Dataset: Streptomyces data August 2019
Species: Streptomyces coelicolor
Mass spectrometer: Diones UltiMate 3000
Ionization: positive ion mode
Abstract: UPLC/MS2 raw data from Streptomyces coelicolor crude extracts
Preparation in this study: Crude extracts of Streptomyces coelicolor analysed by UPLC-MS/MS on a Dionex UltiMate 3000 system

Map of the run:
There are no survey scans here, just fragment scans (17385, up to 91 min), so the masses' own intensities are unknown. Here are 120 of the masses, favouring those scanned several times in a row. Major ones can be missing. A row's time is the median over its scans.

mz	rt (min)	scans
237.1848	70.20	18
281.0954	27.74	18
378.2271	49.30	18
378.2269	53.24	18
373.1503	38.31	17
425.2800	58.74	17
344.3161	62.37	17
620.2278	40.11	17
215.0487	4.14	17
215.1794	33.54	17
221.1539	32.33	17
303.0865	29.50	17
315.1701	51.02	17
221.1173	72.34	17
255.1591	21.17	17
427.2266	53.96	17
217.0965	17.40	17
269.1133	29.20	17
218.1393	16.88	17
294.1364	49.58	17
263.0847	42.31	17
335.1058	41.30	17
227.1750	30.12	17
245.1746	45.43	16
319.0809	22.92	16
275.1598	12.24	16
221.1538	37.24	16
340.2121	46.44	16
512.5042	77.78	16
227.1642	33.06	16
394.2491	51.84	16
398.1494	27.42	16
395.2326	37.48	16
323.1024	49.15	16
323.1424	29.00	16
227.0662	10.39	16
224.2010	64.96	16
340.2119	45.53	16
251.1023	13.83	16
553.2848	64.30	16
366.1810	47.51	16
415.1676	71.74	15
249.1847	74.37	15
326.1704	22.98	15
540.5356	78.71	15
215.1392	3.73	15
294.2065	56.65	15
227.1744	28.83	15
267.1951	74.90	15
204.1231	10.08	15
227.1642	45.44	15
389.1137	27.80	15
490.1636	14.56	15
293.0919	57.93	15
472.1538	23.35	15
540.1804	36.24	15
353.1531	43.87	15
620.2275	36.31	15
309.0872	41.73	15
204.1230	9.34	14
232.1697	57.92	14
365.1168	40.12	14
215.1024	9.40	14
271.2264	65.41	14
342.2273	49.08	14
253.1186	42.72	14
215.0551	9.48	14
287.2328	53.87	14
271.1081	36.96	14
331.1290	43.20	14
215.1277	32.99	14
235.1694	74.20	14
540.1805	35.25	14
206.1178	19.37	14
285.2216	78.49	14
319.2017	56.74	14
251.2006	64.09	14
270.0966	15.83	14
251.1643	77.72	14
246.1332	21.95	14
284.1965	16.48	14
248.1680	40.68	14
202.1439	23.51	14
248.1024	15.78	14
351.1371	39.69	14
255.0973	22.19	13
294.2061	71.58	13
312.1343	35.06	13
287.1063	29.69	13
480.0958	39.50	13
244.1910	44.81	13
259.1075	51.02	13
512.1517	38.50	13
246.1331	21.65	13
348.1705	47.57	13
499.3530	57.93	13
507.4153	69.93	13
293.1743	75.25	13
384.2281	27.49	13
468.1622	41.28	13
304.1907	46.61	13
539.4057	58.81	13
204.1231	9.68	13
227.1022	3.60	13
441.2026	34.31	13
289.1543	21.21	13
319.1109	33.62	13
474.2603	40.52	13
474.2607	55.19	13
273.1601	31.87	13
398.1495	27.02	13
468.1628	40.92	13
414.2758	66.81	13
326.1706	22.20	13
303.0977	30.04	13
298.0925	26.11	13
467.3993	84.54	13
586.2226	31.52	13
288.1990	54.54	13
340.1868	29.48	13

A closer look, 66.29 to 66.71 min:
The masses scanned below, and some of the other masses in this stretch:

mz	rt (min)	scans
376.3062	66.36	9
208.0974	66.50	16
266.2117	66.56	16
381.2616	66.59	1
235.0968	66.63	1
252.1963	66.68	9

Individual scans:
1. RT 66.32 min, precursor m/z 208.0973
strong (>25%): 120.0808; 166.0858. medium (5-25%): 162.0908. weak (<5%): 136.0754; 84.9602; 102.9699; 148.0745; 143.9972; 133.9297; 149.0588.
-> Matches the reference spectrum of N-acetylphenylalanine. Formula C11H13NO3, ion [M+H]+, structure CC(=O)NC(Cc1ccccc1)C(=O)O.
Fragment ions:
120.0808 C8H10N+ phenylalanine immonium
149.0588 C9H9O2+ (piece *C(Cc1ccccc1)C(=O)O)
162.0908 C10H12NO+
166.0858 C9H12NO2+

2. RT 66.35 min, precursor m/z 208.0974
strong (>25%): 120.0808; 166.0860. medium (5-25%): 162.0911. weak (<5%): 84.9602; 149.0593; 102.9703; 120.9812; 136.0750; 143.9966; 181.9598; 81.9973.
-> Level 2: N-acetylphenylalanine | C11H13NO3 | [M+H]+ | CC(=O)NC(Cc1ccccc1)C(=O)O.
Fragment ions:
120.0808 C8H10N+ phenylalanine immonium
149.0593 C9H9O2+ (piece *C(Cc1ccccc1)C(=O)O)
162.0911 C10H12NO+
166.0860 C9H12NO2+

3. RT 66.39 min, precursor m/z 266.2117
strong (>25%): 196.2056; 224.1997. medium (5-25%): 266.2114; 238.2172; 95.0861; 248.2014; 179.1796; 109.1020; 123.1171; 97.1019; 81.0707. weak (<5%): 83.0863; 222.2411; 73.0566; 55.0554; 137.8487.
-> Ion formula C16H28NO2+; adduct and structure open.
Fragment ions:
81.0707 C6H9+
83.0863 C6H11+
95.0861 C7H11+
97.1019 C7H13+
109.1020 C8H13+
123.1171 C9H15+
179.1796 C13H23+
196.2056 C13H26N+
224.1997 C14H26NO+
238.2172 C15H28NO+
248.2014 C16H26NO+
266.2114 precursor

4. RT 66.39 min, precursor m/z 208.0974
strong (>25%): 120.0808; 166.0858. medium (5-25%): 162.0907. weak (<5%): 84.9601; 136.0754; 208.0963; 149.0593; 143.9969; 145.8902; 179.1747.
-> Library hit: N-acetylphenylalanine; C11H13NO3; [M+H]+; CC(=O)NC(Cc1ccccc1)C(=O)O.
Fragment ions:
120.0808 C8H10N+ phenylalanine immonium
149.0593 C9H9O2+ (piece *C(Cc1ccccc1)C(=O)O)
162.0907 C10H12NO+
166.0858 C9H12NO2+
208.0963 precursor

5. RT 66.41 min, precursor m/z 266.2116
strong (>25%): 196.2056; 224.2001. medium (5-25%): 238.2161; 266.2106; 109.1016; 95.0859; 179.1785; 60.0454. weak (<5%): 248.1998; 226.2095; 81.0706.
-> Ion formula C16H28NO2+; adduct and structure open.
Fragment ions:
60.0454 C2H6NO+
95.0859 C7H11+
109.1016 C8H13+
179.1785 C13H23+
196.2056 C13H26N+
224.2001 C14H26NO+
238.2161 C15H28NO+
266.2106 precursor

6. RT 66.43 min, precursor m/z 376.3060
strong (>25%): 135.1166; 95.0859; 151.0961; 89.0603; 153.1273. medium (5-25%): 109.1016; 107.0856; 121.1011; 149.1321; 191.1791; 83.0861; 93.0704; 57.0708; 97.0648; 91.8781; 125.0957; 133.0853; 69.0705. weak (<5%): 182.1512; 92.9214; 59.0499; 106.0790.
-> Ion C20H42NO5+, likely [M+NH4]+ of C20H38O5; structure open.
Fragment ions:
57.0708 C4H9+
59.0499 C3H7O+
69.0705 C5H9+
83.0861 C6H11+
93.0704 C7H9+
95.0859 C7H11+
97.0648 C6H9O+
107.0856 C8H11+
109.1016 C8H13+
121.1011 C9H13+
125.0957 C8H13O+
135.1166 C10H15+
149.1321 C11H17+
151.0961 C6H15O4+
153.1273 C10H17O+
191.1791 C14H23+

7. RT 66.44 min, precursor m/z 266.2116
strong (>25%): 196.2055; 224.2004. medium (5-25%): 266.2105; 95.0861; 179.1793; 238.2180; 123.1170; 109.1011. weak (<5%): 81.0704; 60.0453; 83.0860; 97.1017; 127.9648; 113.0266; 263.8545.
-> Ion formula C16H28NO2+; adduct and structure open.
Fragment ions:
60.0453 C2H6NO+
81.0704 C6H9+
95.0861 C7H11+
109.1011 C8H13+
123.1170 C9H15+
179.1793 C13H23+
196.2055 C13H26N+
224.2004 C14H26NO+
238.2180 C15H28NO+
266.2105 precursor

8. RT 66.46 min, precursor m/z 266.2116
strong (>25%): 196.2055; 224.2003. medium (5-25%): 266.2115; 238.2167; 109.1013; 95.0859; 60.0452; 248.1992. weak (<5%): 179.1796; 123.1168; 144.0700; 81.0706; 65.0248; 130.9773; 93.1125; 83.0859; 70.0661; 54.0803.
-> Ion formula C16H28NO2+; adduct and structure open.
Fragment ions:
60.0452 C2H6NO+
95.0859 C7H11+
109.1013 C8H13+
123.1168 C9H15+
179.1796 C13H23+
196.2055 C13H26N+
224.2003 C14H26NO+
238.2167 C15H28NO+
248.1992 C16H26NO+
266.2115 precursor

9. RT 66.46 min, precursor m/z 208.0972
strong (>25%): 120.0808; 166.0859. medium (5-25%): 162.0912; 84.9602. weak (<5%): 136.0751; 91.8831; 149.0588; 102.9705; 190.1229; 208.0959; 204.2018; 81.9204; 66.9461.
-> [M+H]+, C11H13NO3, CC(=O)NC(Cc1ccccc1)C(=O)O, N-acetylphenylalanine [level 2].
Fragment ions:
120.0808 C8H10N+ phenylalanine immonium
149.0588 C9H9O2+ (piece *C(Cc1ccccc1)C(=O)O)
162.0912 C10H12NO+
166.0859 C9H12NO2+
208.0959 precursor

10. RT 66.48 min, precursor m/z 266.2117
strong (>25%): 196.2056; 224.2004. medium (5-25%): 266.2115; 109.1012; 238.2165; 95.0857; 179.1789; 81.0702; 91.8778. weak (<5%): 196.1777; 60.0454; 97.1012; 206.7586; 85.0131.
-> Ion formula C16H28NO2+; adduct and structure open.
Fragment ions:
60.0454 C2H6NO+
81.0702 C6H9+
95.0857 C7H11+
109.1012 C8H13+
179.1789 C13H23+
196.2056 C13H26N+
224.2004 C14H26NO+
238.2165 C15H28NO+
266.2115 precursor

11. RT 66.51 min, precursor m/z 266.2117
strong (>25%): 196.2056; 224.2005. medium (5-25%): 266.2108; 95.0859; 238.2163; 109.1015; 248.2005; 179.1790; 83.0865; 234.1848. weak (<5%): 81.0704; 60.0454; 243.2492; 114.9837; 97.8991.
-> Ion formula C16H28NO2+; adduct and structure open.
Fragment ions:
60.0454 C2H6NO+
81.0704 C6H9+
83.0865 C6H11+
95.0859 C7H11+
109.1015 C8H13+
179.1790 C13H23+
196.2056 C13H26N+
224.2005 C14H26NO+
234.1848 C15H24NO+
238.2163 C15H28NO+
248.2005 C16H26NO+
266.2108 precursor

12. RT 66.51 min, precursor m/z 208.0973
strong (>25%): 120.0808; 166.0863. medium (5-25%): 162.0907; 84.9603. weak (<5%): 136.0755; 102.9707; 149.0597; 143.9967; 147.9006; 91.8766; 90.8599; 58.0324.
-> C11H13NO3, seen as [M+H]+. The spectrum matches N-acetylphenylalanine, c1ccccc1CC(NC(C)=O)C(=O)O (MSI level 2).
Fragment ions:
120.0808 C8H10N+ phenylalanine immonium
149.0597 C9H9O2+ (piece *C(Cc1ccccc1)C(=O)O)
162.0907 C10H12NO+
166.0863 C9H12NO2+

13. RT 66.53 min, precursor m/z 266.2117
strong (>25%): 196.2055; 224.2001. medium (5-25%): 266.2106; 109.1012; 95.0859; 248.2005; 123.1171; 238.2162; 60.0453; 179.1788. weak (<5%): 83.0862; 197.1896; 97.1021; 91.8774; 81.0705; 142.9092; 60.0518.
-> Ion formula C16H28NO2+; adduct and structure open.
Fragment ions:
60.0453 C2H6NO+
83.0862 C6H11+
95.0859 C7H11+
97.1021 C7H13+
109.1012 C8H13+
123.1171 C9H15+
179.1788 C13H23+
196.2055 C13H26N+
197.1896 C13H25O+
224.2001 C14H26NO+
238.2162 C15H28NO+
248.2005 C16H26NO+
266.2106 precursor

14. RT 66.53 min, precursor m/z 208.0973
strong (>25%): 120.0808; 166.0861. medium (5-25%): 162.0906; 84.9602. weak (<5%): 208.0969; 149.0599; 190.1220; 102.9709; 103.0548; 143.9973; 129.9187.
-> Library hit: N-acetylphenylalanine; C11H13NO3; [M+H]+; CC(=O)NC(Cc1ccccc1)C(=O)O.
Fragment ions:
103.0548 C8H7+
120.0808 C8H10N+ phenylalanine immonium
149.0599 C9H9O2+ (piece *C(Cc1ccccc1)C(=O)O)
162.0906 C10H12NO+
166.0861 C9H12NO2+
208.0969 precursor

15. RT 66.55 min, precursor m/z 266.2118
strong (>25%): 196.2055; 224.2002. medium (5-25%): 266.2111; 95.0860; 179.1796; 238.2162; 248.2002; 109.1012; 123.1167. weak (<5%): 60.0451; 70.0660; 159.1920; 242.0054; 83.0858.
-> Ion formula C16H28NO2+; adduct and structure open.
Fragment ions:
95.0860 C7H11+
109.1012 C8H13+
123.1167 C9H15+
179.1796 C13H23+
196.2055 C13H26N+
224.2002 C14H26NO+
238.2162 C15H28NO+
248.2002 C16H26NO+
266.2111 precursor

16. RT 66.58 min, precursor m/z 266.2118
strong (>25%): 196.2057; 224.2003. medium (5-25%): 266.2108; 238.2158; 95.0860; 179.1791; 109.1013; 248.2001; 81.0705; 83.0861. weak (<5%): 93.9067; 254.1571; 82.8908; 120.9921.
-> Ion formula C16H28NO2+; adduct and structure open.
Fragment ions:
81.0705 C6H9+
83.0861 C6H11+
95.0860 C7H11+
109.1013 C8H13+
179.1791 C13H23+
196.2057 C13H26N+
224.2003 C14H26NO+
238.2158 C15H28NO+
248.2001 C16H26NO+
266.2108 precursor

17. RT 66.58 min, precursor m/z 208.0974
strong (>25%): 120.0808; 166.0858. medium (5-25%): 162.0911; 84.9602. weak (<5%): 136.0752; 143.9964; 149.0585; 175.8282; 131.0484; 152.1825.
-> Level 2: N-acetylphenylalanine | C11H13NO3 | [M+H]+ | CC(=O)NC(Cc1ccccc1)C(=O)O.
Fragment ions:
120.0808 C8H10N+ phenylalanine immonium
131.0484 C9H7O+
149.0585 C9H9O2+ (piece *C(Cc1ccccc1)C(=O)O)
162.0911 C10H12NO+
166.0858 C9H12NO2+

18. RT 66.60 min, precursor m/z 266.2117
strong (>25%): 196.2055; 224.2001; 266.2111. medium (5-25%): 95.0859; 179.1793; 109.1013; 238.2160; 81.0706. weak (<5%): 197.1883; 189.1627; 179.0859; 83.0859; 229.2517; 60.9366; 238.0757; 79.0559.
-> Ion formula C16H28NO2+; adduct and structure open.
Fragment ions:
81.0706 C6H9+
83.0859 C6H11+
95.0859 C7H11+
109.1013 C8H13+
179.1793 C13H23+
189.1627 C14H21+
196.2055 C13H26N+
197.1883 C13H25O+
224.2001 C14H26NO+
238.2160 C15H28NO+
266.2111 precursor

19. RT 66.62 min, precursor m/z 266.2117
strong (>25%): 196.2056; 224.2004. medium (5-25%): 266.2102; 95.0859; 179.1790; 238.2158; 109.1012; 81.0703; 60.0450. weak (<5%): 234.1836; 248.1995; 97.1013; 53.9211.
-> Ion formula C16H28NO2+; adduct and structure open.
Fragment ions:
60.0450 C2H6NO+
81.0703 C6H9+
95.0859 C7H11+
109.1012 C8H13+
179.1790 C13H23+
196.2056 C13H26N+
224.2004 C14H26NO+
234.1836 C15H24NO+
238.2158 C15H28NO+
248.1995 C16H26NO+
266.2102 precursor

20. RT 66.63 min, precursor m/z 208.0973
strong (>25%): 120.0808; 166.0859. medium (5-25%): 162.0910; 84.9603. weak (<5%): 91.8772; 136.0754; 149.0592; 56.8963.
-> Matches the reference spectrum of N-acetylphenylalanine. Formula C11H13NO3, ion [M+H]+, structure CC(=O)NC(Cc1ccccc1)C(=O)O.
Fragment ions:
120.0808 C8H10N+ phenylalanine immonium
149.0592 C9H9O2+ (piece *C(Cc1ccccc1)C(=O)O)
162.0910 C10H12NO+
166.0859 C9H12NO2+

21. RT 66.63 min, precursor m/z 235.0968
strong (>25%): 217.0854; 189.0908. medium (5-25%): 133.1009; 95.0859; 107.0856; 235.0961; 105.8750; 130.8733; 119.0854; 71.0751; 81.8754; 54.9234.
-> Ion C13H15O4+, likely [M+H]+ of C13H14O4; structure open.
Fragment ions:
95.0859 C7H11+
107.0856 C8H11+
119.0854 C9H11+
133.1009 C10H13+
189.0908 C12H13O2+
217.0854 C13H13O3+
235.0961 precursor

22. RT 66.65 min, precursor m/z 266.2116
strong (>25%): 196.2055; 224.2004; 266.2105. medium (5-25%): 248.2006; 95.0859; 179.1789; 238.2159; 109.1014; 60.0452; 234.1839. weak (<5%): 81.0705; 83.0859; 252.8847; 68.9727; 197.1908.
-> Ion formula C16H28NO2+; adduct and structure open.
Fragment ions:
60.0452 C2H6NO+
81.0705 C6H9+
83.0859 C6H11+
95.0859 C7H11+
109.1014 C8H13+
179.1789 C13H23+
196.2055 C13H26N+
224.2004 C14H26NO+
234.1839 C15H24NO+
238.2159 C15H28NO+
248.2006 C16H26NO+
266.2105 precursor

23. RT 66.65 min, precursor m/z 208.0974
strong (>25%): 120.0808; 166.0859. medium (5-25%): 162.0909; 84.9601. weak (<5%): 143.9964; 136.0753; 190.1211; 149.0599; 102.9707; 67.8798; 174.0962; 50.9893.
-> Neutral formula C11H13NO3 ([M+H]+); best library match N-acetylphenylalanine, SMILES CC(=O)NC(Cc1ccccc1)C(=O)O.
Fragment ions:
120.0808 C8H10N+ phenylalanine immonium
149.0599 C9H9O2+ (piece *C(Cc1ccccc1)C(=O)O)
162.0909 C10H12NO+
166.0859 C9H12NO2+

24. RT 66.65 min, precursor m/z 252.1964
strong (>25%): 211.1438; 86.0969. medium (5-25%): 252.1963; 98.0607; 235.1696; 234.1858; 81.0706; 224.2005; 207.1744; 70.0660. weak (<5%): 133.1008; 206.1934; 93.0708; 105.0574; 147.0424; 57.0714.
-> Ion formula C15H26NO2+; adduct and structure open.
Fragment ions:
70.0660 C4H8N+
81.0706 C6H9+
86.0969 C5H12N+
98.0607 C5H8NO+
133.1008 C10H13+
207.1744 C14H23O+
224.2005 C14H26NO+
234.1858 C15H24NO+
235.1696 C15H23O2+
252.1963 precursor

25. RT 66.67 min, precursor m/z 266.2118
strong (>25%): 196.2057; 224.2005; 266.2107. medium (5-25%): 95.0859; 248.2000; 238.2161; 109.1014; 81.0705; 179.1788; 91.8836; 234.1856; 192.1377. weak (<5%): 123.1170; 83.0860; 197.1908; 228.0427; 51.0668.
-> Ion formula C16H28NO2+; adduct and structure open.
Fragment ions:
81.0705 C6H9+
83.0860 C6H11+
95.0859 C7H11+
109.1014 C8H13+
123.1170 C9H15+
179.1788 C13H23+
192.1377 C12H18NO+
196.2057 C13H26N+
197.1908 C13H25O+
224.2005 C14H26NO+
234.1856 C15H24NO+
238.2161 C15H28NO+
248.2000 C16H26NO+
266.2107 precursor

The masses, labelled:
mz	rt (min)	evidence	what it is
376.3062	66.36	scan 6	probably C20H38O5 [M+NH4]+
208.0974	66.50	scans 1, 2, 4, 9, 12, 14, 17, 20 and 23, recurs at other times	putatively N-acetylphenylalanine, C11H13NO3 [M+H]+ (perhaps background, or a peak's tail)
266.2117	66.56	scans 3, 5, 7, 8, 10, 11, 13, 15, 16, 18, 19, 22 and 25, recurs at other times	C16H28NO2+ (perhaps background, or a peak's tail)
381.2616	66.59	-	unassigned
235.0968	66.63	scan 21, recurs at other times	probably C13H14O4 [M+H]+ (perhaps background, or a peak's tail)
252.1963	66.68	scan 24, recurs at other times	C15H26NO2+ (perhaps background, or a peak's tail)